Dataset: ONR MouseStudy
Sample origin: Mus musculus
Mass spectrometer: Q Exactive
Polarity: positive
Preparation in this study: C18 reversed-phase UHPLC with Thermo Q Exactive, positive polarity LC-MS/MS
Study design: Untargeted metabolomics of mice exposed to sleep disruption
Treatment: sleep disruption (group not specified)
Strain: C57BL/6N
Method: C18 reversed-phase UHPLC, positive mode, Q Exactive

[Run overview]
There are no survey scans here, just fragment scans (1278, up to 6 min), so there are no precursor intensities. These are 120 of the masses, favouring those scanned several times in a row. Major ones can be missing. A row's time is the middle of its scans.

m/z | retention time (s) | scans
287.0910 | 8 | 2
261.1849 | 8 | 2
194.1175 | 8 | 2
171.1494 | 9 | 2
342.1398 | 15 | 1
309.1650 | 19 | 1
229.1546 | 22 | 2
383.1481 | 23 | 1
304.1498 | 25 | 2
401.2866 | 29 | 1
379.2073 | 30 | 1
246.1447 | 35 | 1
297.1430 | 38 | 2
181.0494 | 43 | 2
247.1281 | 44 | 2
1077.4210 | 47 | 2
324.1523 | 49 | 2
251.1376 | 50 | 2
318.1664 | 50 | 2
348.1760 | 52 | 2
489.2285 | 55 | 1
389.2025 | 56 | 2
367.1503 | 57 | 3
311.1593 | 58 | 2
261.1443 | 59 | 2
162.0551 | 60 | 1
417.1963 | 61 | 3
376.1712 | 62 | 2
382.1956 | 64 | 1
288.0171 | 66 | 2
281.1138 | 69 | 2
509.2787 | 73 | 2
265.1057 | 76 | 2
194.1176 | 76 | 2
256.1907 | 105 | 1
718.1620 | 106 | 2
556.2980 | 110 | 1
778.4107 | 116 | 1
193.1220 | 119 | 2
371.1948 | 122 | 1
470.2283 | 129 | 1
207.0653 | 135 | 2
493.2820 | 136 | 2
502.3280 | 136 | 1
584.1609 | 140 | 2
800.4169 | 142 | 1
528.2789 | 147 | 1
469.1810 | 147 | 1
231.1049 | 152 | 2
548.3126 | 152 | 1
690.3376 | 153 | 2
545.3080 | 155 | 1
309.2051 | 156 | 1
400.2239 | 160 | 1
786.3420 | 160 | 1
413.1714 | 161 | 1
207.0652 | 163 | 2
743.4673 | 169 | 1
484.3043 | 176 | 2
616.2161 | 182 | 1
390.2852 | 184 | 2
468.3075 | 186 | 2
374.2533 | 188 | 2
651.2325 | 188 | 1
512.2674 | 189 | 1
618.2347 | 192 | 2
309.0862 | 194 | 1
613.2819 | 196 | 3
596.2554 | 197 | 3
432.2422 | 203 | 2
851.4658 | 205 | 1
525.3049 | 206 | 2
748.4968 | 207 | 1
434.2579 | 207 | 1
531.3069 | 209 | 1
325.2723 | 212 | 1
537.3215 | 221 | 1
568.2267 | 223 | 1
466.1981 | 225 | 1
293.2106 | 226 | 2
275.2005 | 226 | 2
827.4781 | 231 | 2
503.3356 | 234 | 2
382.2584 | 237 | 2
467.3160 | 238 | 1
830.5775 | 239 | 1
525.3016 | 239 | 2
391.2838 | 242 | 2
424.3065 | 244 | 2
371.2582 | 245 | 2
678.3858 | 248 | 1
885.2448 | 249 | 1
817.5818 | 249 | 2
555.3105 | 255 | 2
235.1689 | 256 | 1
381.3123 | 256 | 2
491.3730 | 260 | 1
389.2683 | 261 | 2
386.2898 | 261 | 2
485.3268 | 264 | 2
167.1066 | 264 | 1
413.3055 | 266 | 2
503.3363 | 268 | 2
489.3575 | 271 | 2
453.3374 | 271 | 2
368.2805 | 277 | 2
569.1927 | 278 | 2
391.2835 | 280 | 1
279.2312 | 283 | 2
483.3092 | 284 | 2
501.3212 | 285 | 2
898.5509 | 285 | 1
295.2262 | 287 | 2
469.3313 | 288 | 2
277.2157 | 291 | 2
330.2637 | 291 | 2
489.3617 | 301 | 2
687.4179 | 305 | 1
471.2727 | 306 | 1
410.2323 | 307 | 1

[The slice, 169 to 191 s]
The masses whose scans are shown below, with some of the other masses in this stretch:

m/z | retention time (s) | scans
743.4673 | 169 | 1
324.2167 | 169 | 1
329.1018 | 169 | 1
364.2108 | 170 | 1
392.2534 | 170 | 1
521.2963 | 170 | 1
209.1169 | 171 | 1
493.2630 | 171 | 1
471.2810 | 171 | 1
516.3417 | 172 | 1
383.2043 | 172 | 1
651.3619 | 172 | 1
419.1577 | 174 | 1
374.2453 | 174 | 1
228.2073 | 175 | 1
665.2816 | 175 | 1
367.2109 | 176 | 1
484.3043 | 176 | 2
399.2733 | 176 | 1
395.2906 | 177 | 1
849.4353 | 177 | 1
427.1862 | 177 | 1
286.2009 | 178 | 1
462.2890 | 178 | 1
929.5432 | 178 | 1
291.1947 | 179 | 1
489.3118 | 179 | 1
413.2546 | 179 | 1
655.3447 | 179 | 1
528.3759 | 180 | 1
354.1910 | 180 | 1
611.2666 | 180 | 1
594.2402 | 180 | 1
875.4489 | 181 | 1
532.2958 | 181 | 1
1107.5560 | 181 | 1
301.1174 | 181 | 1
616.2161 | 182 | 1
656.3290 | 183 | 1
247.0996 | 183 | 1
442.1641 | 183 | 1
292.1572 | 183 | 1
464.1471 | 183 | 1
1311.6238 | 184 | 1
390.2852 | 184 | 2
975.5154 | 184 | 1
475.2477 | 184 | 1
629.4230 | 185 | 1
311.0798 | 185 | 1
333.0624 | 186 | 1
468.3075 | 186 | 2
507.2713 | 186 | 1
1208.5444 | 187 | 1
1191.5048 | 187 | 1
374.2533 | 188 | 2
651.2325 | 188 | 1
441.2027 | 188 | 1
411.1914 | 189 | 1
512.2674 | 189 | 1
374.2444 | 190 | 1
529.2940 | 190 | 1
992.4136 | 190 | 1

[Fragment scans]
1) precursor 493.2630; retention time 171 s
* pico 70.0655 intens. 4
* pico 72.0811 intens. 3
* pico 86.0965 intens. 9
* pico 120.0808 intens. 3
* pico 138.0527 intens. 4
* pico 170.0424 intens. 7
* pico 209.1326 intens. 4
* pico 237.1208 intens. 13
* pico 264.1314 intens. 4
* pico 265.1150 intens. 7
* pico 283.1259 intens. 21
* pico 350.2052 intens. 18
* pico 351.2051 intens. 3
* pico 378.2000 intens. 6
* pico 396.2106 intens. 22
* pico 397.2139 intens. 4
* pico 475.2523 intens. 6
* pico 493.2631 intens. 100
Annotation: C22H38N4NaO7+; most likely C22H38N4O7 as [M+Na]+. No structure assigned. Estimated probability 0.98.
Fragment ions: 70.0655 C4H8N+; 72.0811 C4H10N+; 86.0965 C5H12N+; 120.0808 C8H10N+; 138.0527 C5H9NNaO2+; 170.0424 C5H9NNaO4+; 209.1326 C16H17+; 264.1314 C11H19N3NaO3+; 350.2052 C16H29N3NaO4+; 475.2523 C22H36N4NaO6+; 493.2631 precursor

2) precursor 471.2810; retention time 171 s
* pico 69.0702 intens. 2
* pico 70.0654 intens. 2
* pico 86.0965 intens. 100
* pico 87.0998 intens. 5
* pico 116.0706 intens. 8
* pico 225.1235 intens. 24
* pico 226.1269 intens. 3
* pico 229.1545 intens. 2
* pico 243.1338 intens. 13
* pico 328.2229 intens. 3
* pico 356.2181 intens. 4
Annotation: Comes out with scan 1, and together they fit one molecule, C22H38N4O7, as [M+Na]+ there and [M+H]+ here. The ion is then C22H39N4O7+.
Fragment ions: 86.0965 C5H12N+; 116.0706 C5H10NO2+; 225.1235 C11H17N2O3+; 243.1338 C11H19N2O4+

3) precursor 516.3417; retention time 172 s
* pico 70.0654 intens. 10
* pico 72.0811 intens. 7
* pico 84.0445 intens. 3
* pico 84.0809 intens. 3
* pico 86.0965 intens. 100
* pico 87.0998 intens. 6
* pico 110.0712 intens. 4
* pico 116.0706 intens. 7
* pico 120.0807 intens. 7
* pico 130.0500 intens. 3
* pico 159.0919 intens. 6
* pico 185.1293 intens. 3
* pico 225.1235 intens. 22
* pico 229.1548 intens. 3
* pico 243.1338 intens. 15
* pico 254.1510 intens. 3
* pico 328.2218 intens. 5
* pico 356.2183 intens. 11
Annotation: By mass alone: 159.0919 C10H11N2+, 120.0807 C8H10N+, 116.0706 C5H10NO2+, 86.0965 C5H12N+, 72.0811 C4H10N+, 70.0654 C4H8N+.

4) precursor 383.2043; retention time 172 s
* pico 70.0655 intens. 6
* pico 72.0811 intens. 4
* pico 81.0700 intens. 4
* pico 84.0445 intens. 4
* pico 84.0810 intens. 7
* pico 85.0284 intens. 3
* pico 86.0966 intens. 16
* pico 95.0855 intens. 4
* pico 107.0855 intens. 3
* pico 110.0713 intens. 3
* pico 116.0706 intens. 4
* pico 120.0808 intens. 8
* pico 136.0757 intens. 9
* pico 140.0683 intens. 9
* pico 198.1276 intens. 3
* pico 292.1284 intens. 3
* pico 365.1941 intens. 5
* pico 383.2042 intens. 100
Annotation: Neutral losses: H2O to 365.1941. By mass alone: 120.0808 C8H10N+, 116.0706 C5H10NO2+, 107.0855 C8H11+, 95.0855 C7H11+, 86.0966 C5H12N+, 85.0284 C4H5O2+, 84.0810 C5H10N+, 84.0445 C4H6NO+, 81.0700 C6H9+, 72.0811 C4H10N+, 70.0655 C4H8N+.

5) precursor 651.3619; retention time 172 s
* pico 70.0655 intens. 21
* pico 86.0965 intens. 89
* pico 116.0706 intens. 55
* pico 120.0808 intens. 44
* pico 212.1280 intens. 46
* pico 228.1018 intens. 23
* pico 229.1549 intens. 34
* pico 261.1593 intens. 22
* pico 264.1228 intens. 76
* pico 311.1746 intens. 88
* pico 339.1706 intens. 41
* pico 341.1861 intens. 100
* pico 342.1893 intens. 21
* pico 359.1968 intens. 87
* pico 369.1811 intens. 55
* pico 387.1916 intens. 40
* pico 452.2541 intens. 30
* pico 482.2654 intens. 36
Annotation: Tentative composition C32H51N4O10+. Estimated probability 0.64.
Fragment ions: 70.0655 C4H8N+; 86.0965 C5H12N+; 116.0706 C5H10NO2+; 120.0808 C8H10N+; 212.1280 C11H18NO3+; 228.1018 C14H14NO2+; 229.1549 C11H21N2O3+; 261.1593 C15H21N2O2+; 264.1228 C14H18NO4+; 311.1746 C19H23N2O2+; 339.1706 C20H23N2O3+; 341.1861 C20H25N2O3+; 359.1968 C20H27N2O4+; 369.1811 C21H25N2O4+; 387.1916 C21H27N2O5+

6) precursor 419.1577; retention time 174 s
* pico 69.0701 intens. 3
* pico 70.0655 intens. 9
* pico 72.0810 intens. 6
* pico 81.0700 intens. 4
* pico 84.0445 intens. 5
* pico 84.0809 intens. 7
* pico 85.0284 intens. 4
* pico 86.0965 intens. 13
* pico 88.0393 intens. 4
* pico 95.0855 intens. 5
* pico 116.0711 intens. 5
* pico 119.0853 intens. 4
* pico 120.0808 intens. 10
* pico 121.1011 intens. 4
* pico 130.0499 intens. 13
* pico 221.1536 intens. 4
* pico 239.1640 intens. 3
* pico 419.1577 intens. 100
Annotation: Tentatively O=C(C=Cc1ccc(O)cc1)NCCCCNC(=O)C=Cc1ccc(O)c(O)c1 (C22H24N2O5, [M+Na]+). Estimated probability 0.65. Likely class: Cinnamic acids and derivatives. Another ion of the same compound would help confirm this.
Fragment ions: 69.0701 C5H9+; 70.0655 C4H8N+; 72.0810 C4H10N+; 81.0700 C6H9+; 84.0445 C4H6NO+; 84.0809 C5H10N+; 85.0284 C4H5O2+; 86.0965 C5H12N+; 88.0393 C3H6NO2+; 95.0855 C7H11+; 116.0711 C5H10NO2+; 119.0853 C9H11+; 120.0808 C8H10N+; 121.1011 C9H13+; 130.0499 C5H8NO3+; 221.1536 C14H21O2+; 419.1577 precursor

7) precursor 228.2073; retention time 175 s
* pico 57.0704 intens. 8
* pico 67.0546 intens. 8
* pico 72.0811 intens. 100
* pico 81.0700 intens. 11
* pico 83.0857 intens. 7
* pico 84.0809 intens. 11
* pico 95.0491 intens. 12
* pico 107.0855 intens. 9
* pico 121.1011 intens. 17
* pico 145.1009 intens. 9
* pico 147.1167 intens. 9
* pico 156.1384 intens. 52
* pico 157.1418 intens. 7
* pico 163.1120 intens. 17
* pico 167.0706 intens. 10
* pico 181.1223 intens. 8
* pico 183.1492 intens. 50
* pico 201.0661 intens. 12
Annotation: Composition C12H26N3O+; not identified further. This scan alone may not settle the call. Estimated probability 0.94.
Fragment ions: 57.0704 C4H9+; 67.0546 C5H7+; 72.0811 C4H10N+; 81.0700 C6H9+; 83.0857 C6H11+; 84.0809 C5H10N+; 95.0491 C6H7O+; 107.0855 C8H11+; 121.1011 C9H13+; 156.1384 C9H18NO+; 183.1492 C10H19N2O+

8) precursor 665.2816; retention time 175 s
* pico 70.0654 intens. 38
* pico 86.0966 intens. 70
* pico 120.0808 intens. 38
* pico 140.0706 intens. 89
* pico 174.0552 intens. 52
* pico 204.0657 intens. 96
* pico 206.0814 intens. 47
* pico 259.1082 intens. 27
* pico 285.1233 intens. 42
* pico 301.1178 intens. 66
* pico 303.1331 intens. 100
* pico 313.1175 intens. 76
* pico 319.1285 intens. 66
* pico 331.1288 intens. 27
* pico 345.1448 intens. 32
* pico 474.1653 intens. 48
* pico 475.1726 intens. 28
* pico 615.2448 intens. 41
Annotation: C34H41N4O10+; most likely C34H40N4O10 as [M+H]+. No structure assigned. Estimated probability 0.80.
Fragment ions: 70.0654 C4H8N+; 86.0966 C5H12N+; 120.0808 C8H10N+; 140.0706 C7H10NO2+; 174.0552 C10H8NO2+; 204.0657 C11H10NO3+; 206.0814 C11H12NO3+; 259.1082 C14H15N2O3+; 285.1233 C16H17N2O3+; 301.1178 C16H17N2O4+; 303.1331 C16H19N2O4+; 313.1175 C17H17N2O4+; 319.1285 C16H19N2O5+; 331.1288 C17H19N2O5+; 345.1448 C18H21N2O5+; 474.1653 C26H24N3O6+; 615.2448 C33H35N4O8+

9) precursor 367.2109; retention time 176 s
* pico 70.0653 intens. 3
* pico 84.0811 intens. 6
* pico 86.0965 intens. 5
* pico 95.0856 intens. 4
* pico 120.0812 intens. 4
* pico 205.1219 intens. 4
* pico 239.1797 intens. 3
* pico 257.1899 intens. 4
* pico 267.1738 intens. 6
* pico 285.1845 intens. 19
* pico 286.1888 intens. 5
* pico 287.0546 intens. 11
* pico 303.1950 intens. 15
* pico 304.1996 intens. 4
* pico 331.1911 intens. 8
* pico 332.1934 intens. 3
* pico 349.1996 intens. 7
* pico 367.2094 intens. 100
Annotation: Neutral losses: H2O to 349.1996, 2 H2O to 331.1911, CH2O2 + H2O to 303.1950. By mass alone: 120.0812 C8H10N+, 95.0856 C7H11+, 86.0965 C5H12N+, 84.0811 C5H10N+, 70.0653 C4H8N+.

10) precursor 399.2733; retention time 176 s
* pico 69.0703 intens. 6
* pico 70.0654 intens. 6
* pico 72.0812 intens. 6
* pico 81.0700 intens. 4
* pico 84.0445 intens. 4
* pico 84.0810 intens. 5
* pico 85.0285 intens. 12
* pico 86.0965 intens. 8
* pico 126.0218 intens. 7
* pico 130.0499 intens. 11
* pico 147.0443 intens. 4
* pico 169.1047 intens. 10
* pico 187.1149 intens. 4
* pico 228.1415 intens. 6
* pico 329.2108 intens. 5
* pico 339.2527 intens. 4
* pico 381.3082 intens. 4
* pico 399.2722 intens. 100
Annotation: Neutral losses: C2H4O2 to 339.2527. By mass alone: 130.0499 C5H8NO3+, 86.0965 C5H12N+, 85.0285 C4H5O2+, 84.0810 C5H10N+, 84.0445 C4H6NO+, 81.0700 C6H9+, 72.0812 C4H10N+, 70.0654 C4H8N+, 69.0703 C5H9+.

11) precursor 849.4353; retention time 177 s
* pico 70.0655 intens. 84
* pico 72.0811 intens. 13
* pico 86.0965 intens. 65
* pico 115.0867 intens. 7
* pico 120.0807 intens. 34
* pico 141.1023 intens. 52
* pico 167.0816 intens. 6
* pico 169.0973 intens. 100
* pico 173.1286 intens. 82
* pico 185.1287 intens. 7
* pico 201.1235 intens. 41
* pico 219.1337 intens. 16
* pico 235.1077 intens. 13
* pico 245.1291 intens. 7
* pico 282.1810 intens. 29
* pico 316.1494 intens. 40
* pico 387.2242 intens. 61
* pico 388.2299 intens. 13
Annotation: Composition C39H61N8O13+; not identified further. Estimated probability 0.95. Likely class: Polypeptides.
Fragment ions: 70.0655 C4H8N+; 72.0811 C4H10N+; 86.0965 C5H12N+; 115.0867 C5H11N2O+; 120.0807 C8H10N+; 141.1023 C7H13N2O+; 167.0816 C8H11N2O2+; 169.0973 C8H13N2O2+; 173.1286 C8H17N2O2+; 185.1287 C9H17N2O2+; 201.1235 C9H17N2O3+; 219.1337 C9H19N2O4+; 235.1077 C12H15N2O3+; 245.1291 C14H17N2O2+; 282.1810 C14H24N3O3+; 316.1494 C13H22N3O6+

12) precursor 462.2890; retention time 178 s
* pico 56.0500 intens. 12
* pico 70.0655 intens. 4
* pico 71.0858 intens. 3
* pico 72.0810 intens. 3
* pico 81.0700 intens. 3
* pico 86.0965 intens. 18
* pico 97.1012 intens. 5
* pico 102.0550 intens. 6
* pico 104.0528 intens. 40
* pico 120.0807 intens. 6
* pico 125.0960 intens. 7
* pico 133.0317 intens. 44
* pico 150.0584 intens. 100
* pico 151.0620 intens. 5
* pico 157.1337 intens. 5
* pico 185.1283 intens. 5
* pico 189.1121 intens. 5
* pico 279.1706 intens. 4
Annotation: Tentative composition C23H44NO6S+. This scan alone may not settle the call. Estimated probability 0.70.
Fragment ions: 56.0500 C3H6N+; 70.0655 C4H8N+; 86.0965 C5H12N+; 97.1012 C7H13+; 102.0550 C4H8NO2+; 104.0528 C4H10NS+; 120.0807 C8H10N+; 125.0960 C8H13O+; 133.0317 C5H9O2S+; 150.0584 C5H12NO2S+; 189.1121 C9H17O4+

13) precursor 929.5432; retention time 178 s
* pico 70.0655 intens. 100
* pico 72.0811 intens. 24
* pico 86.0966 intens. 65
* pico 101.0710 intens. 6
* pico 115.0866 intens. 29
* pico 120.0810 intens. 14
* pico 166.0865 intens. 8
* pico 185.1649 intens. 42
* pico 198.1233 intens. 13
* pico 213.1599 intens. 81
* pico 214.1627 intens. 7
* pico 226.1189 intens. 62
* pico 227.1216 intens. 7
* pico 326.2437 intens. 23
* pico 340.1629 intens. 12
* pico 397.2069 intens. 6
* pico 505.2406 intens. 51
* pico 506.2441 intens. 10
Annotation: By mass alone: 120.0810 C8H10N+, 115.0866 C5H11N2O+, 101.0710 C4H9N2O+, 86.0966 C5H12N+, 72.0811 C4H10N+, 70.0655 C4H8N+.

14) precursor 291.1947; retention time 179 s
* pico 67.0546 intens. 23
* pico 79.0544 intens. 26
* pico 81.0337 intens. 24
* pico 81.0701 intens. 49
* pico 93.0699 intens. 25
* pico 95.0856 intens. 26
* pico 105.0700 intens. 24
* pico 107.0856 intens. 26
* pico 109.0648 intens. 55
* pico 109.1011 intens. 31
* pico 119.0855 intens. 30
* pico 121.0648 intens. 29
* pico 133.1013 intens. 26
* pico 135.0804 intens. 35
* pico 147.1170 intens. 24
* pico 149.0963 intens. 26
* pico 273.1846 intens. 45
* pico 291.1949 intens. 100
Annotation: Neutral losses: H2O to 273.1846. By mass alone: 147.1170 C11H15+, 133.1013 C10H13+, 119.0855 C9H11+, 109.1011 C8H13+, 107.0856 C8H11+, 105.0700 C8H9+, 95.0856 C7H11+, 93.0699 C7H9+, 81.0701 C6H9+, 79.0544 C6H7+, 67.0546 C5H7+.

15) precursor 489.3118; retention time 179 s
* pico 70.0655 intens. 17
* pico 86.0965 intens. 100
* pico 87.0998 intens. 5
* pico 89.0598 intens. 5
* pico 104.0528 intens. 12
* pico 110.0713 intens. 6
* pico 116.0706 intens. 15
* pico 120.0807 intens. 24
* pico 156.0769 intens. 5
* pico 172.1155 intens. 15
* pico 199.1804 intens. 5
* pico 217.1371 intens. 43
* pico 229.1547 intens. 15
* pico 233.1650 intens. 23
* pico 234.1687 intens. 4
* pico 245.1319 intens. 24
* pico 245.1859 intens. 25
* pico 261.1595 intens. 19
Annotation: By mass alone: 120.0807 C8H10N+, 116.0706 C5H10NO2+, 86.0965 C5H12N+, 70.0655 C4H8N+.

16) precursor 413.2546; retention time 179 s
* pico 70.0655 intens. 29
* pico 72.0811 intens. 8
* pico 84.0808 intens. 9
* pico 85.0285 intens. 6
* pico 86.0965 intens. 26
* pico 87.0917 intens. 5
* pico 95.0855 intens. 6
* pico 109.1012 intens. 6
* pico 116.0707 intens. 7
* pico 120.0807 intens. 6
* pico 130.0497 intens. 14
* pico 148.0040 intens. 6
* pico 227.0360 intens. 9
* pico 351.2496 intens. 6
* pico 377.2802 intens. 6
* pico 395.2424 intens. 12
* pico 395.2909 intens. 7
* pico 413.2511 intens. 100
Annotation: Candidate ion formulas, none certain: C23H33N4O3+, score 0.62. The first would be C23H32N4O3 as [M+H]+. Assuming C23H33N4O3+: fragment formulas: 395.2424 C23H31N4O2+, 130.0497 C5H8NO3+, 120.0807 C8H10N+, 116.0707 C5H10NO2+, 109.1012 C8H13+, 95.0855 C7H11+, 87.0917 C4H11N2+, 86.0965 C5H12N+, 85.0285 C4H5O2+, 84.0808 C5H10N+, 72.0811 C4H10N+, 70.0655 C4H8N+.

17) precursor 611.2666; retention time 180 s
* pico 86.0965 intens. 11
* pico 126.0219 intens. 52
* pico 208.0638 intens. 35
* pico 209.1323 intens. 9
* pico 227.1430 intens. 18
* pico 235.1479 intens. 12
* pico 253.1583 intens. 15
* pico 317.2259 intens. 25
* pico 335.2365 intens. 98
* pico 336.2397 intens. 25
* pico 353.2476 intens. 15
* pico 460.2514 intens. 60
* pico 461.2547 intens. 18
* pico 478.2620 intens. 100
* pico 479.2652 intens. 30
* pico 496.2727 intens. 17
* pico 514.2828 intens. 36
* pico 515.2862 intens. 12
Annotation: C26H47N2O10S2+; most likely C26H43NO10S2 as [M+NH4]+. No structure assigned. Estimated probability 0.84. Likely class: Steroids and steroid derivatives.
Fragment ions: 86.0965 C5H12N+; 126.0219 C2H8NO3S+; 208.0638 C7H14NO4S+; 227.1430 C16H19O+; 460.2514 C22H38NO9+; 478.2620 C22H40NO10+; 514.2828 C26H44NO7S+

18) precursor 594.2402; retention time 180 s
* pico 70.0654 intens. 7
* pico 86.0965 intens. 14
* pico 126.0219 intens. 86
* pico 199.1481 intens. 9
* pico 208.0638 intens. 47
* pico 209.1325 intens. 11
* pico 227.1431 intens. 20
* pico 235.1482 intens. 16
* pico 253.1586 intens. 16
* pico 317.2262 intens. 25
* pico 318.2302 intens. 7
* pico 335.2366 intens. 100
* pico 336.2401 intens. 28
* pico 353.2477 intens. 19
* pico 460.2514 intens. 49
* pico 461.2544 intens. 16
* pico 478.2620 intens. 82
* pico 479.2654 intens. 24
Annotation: Elutes with scan 17, and the two masses fit one molecule, C26H43NO10S2, as [M+NH4]+ there and [M+H]+ here. That would make the ion C26H44NO10S2+.
Fragment ions: 70.0654 C4H8N+; 86.0965 C5H12N+; 126.0219 C2H8NO3S+; 199.1481 C15H19+; 208.0638 C7H14NO4S+; 209.1325 C16H17+; 227.1431 C16H19O+; 235.1482 C18H19+; 253.1586 C18H21O+; 317.2262 C24H29+; 335.2366 C24H31O+; 353.2477 C24H33O2+; 460.2514 C22H38NO9+; 478.2620 C22H40NO10+
Possible structures for C26H43NO10S2 [M+H]+ (probability): CC(CCC(=O)NCCS(=O)(=O)O)C1CCC2C3C(OS(=O)(=O)O)CC4CC(=O)CCC4(C)C3CC(O)C12C (in silico) 0.10; CC(CCC(=O)NCCS(=O)(=O)O)C1CCC2C3C(=O)CC4CC(OS(=O)(=O)O)CCC4(C)C3CC(O)C12C (in silico) 0.04; CC(CCC(=O)NCCS(=O)(=O)O)C1CCC2C3C(O)CC4CC(=O)CCC4(C)C3CC(OS(=O)(=O)O)C12C (in silico) 0.03; none of these 0.83

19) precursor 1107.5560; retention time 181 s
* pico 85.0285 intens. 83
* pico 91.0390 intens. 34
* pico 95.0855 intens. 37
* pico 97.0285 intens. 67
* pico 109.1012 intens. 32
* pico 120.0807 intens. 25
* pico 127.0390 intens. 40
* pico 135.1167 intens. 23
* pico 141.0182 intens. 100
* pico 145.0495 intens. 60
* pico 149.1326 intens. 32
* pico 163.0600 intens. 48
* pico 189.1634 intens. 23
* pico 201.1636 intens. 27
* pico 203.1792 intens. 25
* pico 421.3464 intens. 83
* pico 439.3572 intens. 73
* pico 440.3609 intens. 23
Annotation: By mass alone: 149.1326 C11H17+, 135.1167 C10H15+, 120.0807 C8H10N+, 109.1012 C8H13+, 95.0855 C7H11+, 91.0390 C3H7O3+, 85.0285 C4H5O2+.

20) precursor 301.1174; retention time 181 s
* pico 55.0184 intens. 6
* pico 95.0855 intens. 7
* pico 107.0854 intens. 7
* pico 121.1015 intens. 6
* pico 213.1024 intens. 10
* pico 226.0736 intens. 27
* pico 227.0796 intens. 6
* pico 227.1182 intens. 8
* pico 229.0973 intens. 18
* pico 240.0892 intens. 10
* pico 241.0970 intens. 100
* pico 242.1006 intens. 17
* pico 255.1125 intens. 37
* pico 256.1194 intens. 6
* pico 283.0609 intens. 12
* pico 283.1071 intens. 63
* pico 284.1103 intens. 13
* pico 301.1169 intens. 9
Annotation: C16H17N2O4+; most likely C16H16N2O4 as [M+H]+. No structure assigned. Estimated probability 0.86.
Fragment ions: 55.0184 C3H3O+; 95.0855 C7H11+; 107.0854 C8H11+; 121.1015 C9H13+; 213.1024 C13H13N2O+; 226.0736 C13H10N2O2+•; 227.1182 C14H15N2O+; 229.0973 C13H13N2O2+; 240.0892 C14H12N2O2+•; 241.0970 C14H13N2O2+; 255.1125 C15H15N2O2+; 283.1071 C16H15N2O3+; 301.1169 precursor

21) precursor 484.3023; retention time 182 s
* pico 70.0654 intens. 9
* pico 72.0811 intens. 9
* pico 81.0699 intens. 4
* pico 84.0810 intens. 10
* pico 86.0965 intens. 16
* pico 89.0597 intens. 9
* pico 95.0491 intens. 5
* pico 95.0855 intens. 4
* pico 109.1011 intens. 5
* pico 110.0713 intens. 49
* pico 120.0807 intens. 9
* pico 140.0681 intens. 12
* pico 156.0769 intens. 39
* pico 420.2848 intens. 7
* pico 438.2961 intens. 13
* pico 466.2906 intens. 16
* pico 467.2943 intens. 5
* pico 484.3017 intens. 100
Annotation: C24H42N3O7+; most likely C24H41N3O7 as [M+H]+. No structure assigned. Estimated probability 0.71. Likely class: Carboxylic acids and derivatives. This scan alone may not settle the call.
Fragment ions: 70.0654 C4H8N+; 72.0811 C4H10N+; 81.0699 C6H9+; 84.0810 C5H10N+; 86.0965 C5H12N+; 95.0491 C6H7O+; 95.0855 C7H11+; 109.1011 C8H13+; 110.0713 C5H8N3+; 120.0807 C8H10N+; 156.0769 C6H10N3O2+; 420.2848 C23H38N3O4+; 438.2961 C23H40N3O5+; 466.2906 C24H40N3O6+; 484.3017 precursor

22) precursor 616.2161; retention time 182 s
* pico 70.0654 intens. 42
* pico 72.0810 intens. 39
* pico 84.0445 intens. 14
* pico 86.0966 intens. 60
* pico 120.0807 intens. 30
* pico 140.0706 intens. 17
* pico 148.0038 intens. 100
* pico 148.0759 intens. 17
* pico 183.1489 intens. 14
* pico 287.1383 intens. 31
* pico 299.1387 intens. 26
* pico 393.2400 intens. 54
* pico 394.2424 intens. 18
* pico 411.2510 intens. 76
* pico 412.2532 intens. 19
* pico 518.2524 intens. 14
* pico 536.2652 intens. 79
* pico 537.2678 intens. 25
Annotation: By mass alone: 120.0807 C8H10N+, 86.0966 C5H12N+, 84.0445 C4H6NO+, 72.0810 C4H10N+, 70.0654 C4H8N+.

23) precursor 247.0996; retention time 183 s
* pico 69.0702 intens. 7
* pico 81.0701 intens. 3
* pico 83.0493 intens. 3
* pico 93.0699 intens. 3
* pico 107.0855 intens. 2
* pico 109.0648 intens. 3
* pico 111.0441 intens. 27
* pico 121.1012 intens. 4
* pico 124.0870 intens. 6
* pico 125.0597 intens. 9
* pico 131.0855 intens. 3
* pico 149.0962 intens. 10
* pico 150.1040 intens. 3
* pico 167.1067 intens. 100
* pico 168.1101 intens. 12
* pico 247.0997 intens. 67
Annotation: Tentative composition C11H19O4S+. Estimated probability 0.62.
Fragment ions: 69.0702 C5H9+; 111.0441 C6H7O2+; 125.0597 C7H9O2+; 149.0962 C10H13O+; 167.1067 C10H15O2+; 247.0997 precursor

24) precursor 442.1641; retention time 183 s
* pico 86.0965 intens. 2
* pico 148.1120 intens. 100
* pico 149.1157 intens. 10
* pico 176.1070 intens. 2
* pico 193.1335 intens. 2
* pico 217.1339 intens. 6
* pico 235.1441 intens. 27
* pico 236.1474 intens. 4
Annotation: By mass alone: 148.1120 C10H14N+. Candidate ion formulas, none certain: C19H28N3O7S+, score 0.30.

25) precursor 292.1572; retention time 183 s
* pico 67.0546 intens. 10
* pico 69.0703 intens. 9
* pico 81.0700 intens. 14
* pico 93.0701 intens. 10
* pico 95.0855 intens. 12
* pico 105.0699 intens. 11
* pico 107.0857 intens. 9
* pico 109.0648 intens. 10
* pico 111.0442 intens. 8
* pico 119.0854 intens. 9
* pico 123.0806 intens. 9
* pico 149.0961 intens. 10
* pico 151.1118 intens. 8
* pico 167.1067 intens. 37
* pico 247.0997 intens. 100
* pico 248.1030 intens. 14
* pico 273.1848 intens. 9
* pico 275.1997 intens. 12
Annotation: Neutral losses: C2H7N to 247.0997. Candidate ion formulas, none certain: C13H26NO4S+, score 0.83. The first would be C13H25NO4S as [M+H]+. Assuming C13H26NO4S+: assigned ions: 247.0997 C11H19O4S+, 167.1067 C10H15O2+, 151.1118 C10H15O+, 149.0961 C10H13O+, 123.0806 C8H11O+, 119.0854 C9H11+, 111.0442 C6H7O2+, 109.0648 C7H9O+, 107.0857 C8H11+, 105.0699 C8H9+, 95.0855 C7H11+, 93.0701 C7H9+, 81.0700 C6H9+, 69.0703 C5H9+, 67.0546 C5H7+.

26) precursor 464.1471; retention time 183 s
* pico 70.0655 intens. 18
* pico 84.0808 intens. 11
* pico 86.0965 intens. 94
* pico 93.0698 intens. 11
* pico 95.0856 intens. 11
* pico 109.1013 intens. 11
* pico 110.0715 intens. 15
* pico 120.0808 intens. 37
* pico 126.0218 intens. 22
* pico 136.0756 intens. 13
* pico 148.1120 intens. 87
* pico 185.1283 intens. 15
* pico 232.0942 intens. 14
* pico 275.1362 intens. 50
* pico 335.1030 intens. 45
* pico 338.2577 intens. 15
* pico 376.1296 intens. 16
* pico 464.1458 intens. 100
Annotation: Tentative composition C24H27KNO6+. Another ion of the same compound would help confirm this. Estimated probability 0.60.
Fragment ions: 70.0655 C4H8N+; 84.0808 C5H10N+; 86.0965 C5H12N+; 93.0698 C7H9+; 95.0856 C7H11+; 109.1013 C8H13+; 120.0808 C8H10N+; 136.0756 C8H10NO+; 148.1120 C10H14N+; 232.0942 C8H19KNO4+; 335.1030 C19H20KO3+; 376.1296 C21H23KNO3+; 464.1458 precursor

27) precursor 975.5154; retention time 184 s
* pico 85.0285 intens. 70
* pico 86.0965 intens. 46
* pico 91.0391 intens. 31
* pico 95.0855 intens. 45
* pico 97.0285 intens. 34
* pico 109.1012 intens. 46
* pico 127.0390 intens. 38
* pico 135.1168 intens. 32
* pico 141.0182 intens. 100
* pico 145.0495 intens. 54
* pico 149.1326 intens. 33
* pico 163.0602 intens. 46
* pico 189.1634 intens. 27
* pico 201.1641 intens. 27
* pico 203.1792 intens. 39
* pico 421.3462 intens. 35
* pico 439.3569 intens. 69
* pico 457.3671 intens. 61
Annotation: By mass alone: 149.1326 C11H17+, 135.1168 C10H15+, 109.1012 C8H13+, 95.0855 C7H11+, 91.0391 C3H7O3+, 86.0965 C5H12N+, 85.0285 C4H5O2+.

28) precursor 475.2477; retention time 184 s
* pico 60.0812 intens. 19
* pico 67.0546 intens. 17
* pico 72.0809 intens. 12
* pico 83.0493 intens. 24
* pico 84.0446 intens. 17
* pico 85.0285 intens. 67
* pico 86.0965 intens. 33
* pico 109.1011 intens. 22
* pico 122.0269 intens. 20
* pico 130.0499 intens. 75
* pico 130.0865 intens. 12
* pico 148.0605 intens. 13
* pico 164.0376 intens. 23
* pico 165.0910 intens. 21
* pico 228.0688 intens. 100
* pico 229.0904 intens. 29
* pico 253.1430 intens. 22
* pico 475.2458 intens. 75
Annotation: Tentative composition C22H39N2O7S+. Estimated probability 0.56.
Fragment ions: 60.0812 C3H10N+; 67.0546 C5H7+; 72.0809 C4H10N+; 83.0493 C5H7O+; 84.0446 C4H6NO+; 85.0285 C4H5O2+; 86.0965 C5H12N+; 109.1011 C8H13+; 122.0269 C3H8NO2S+; 130.0499 C5H8NO3+; 130.0865 C6H12NO2+; 148.0605 C5H10NO4+; 164.0376 C5H10NO3S+; 165.0910 C10H13O2+; 228.0688 C10H14NO3S+; 229.0904 C11H17O3S+; 253.1430 C14H21O4+; 475.2458 precursor

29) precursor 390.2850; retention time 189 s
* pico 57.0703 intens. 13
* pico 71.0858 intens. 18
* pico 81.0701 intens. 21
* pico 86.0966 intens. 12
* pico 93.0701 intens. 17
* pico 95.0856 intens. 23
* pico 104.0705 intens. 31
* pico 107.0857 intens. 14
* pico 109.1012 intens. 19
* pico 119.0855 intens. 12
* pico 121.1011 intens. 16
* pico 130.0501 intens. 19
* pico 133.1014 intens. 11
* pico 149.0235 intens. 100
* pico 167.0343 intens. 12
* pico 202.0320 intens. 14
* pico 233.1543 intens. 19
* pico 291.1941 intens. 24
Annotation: Tentative composition C20H40NO6+. This scan alone may not settle the call. Estimated probability 0.66.
Fragment ions: 57.0703 C4H9+; 71.0858 C5H11+; 81.0701 C6H9+; 93.0701 C7H9+; 95.0856 C7H11+; 107.0857 C8H11+; 109.1012 C8H13+; 119.0855 C9H11+; 121.1011 C9H13+; 133.1014 C10H13+; 149.0235 C8H5O3+; 167.0343 C8H7O4+; 291.1941 C18H27O3+

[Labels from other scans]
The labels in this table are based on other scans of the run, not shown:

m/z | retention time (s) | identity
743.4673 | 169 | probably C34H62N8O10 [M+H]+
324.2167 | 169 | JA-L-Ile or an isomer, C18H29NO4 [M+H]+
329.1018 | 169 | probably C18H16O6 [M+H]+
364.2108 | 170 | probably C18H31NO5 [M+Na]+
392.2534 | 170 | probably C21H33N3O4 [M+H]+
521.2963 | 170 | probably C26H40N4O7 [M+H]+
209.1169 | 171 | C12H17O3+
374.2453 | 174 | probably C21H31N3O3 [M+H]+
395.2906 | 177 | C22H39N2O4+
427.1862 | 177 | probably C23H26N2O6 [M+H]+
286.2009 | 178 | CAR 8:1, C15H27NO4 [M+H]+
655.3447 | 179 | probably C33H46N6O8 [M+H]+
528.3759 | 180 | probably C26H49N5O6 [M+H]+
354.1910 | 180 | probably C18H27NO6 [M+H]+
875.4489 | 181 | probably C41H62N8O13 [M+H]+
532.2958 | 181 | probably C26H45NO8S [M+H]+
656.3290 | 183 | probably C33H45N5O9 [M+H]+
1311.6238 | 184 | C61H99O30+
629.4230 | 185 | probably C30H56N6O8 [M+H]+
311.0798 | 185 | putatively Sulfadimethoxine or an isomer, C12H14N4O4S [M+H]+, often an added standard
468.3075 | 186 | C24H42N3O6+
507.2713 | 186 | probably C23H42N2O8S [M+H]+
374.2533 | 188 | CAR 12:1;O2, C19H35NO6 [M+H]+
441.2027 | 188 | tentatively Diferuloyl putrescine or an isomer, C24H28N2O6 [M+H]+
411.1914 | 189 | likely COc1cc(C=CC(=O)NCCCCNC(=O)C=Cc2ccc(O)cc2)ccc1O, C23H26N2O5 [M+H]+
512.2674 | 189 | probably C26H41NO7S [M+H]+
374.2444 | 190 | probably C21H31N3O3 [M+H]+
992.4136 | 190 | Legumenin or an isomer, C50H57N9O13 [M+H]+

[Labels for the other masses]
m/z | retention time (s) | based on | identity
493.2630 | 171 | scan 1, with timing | probably [M+Na]+ of the molecule that gives 471.2810 (C22H38N4O7)
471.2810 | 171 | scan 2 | probably C22H38N4O7 [M+H]+
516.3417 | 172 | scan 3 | no label
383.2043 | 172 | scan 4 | no label
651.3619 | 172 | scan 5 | tentatively C32H51N4O10+
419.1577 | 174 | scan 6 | tentatively O=C(C=Cc1ccc(O)cc1)NCCCCNC(=O)C=Cc1ccc(O)c(O)c1, C22H24N2O5 [M+Na]+
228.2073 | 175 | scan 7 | probably C12H26N3O+
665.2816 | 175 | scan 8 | probably C34H40N4O10 [M+H]+
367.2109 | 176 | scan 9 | no label
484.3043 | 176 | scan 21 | probably C24H41N3O7 [M+H]+
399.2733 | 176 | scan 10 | no label
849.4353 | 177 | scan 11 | C39H61N8O13+
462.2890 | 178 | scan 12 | tentatively C23H44NO6S+
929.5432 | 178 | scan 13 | no label
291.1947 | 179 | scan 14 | no label
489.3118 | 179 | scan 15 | no label
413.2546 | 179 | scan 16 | no label
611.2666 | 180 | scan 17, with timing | probably [M+NH4]+ of the molecule that gives 594.2402 (C26H43NO10S2)
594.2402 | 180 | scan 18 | probably C26H43NO10S2 [M+H]+
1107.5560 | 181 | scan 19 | no label
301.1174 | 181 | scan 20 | probably C16H16N2O4 [M+H]+
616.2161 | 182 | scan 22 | no label
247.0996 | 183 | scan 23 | tentatively C11H19O4S+
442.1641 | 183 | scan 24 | no label
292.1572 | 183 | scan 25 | no label
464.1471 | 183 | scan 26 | tentatively C24H27KNO6+
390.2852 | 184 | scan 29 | tentatively C20H40NO6+
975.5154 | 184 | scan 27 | no label
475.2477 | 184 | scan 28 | tentatively C22H39N2O7S+
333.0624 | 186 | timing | probably [M+Na]+ of the molecule that gives 311.0798 (putatively Sulfadimethoxine or an isomer), often an added standard
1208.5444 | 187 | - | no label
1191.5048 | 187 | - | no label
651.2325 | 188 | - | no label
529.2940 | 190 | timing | probably [M+NH4]+ of the molecule that gives 512.2674 (C26H41NO7S)

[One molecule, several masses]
- At 171 s, 2 masses probably come from one molecule, C22H38N4O7: 471.2810 [M+H]+ and 493.2630 [M+Na]+.
- At 180 s, 2 masses probably come from one molecule, C26H43NO10S2: 594.2402 [M+H]+ and 611.2666 [M+NH4]+.
- At 185 s, 2 masses probably come from one molecule, putatively Sulfadimethoxine or an isomer (C12H14N4O4S), often an added standard: 311.0798 [M+H]+ and 333.0624 [M+Na]+.
- At 189 s, 2 masses probably come from one molecule, C26H41NO7S: 512.2674 [M+H]+ and 529.2940 [M+NH4]+.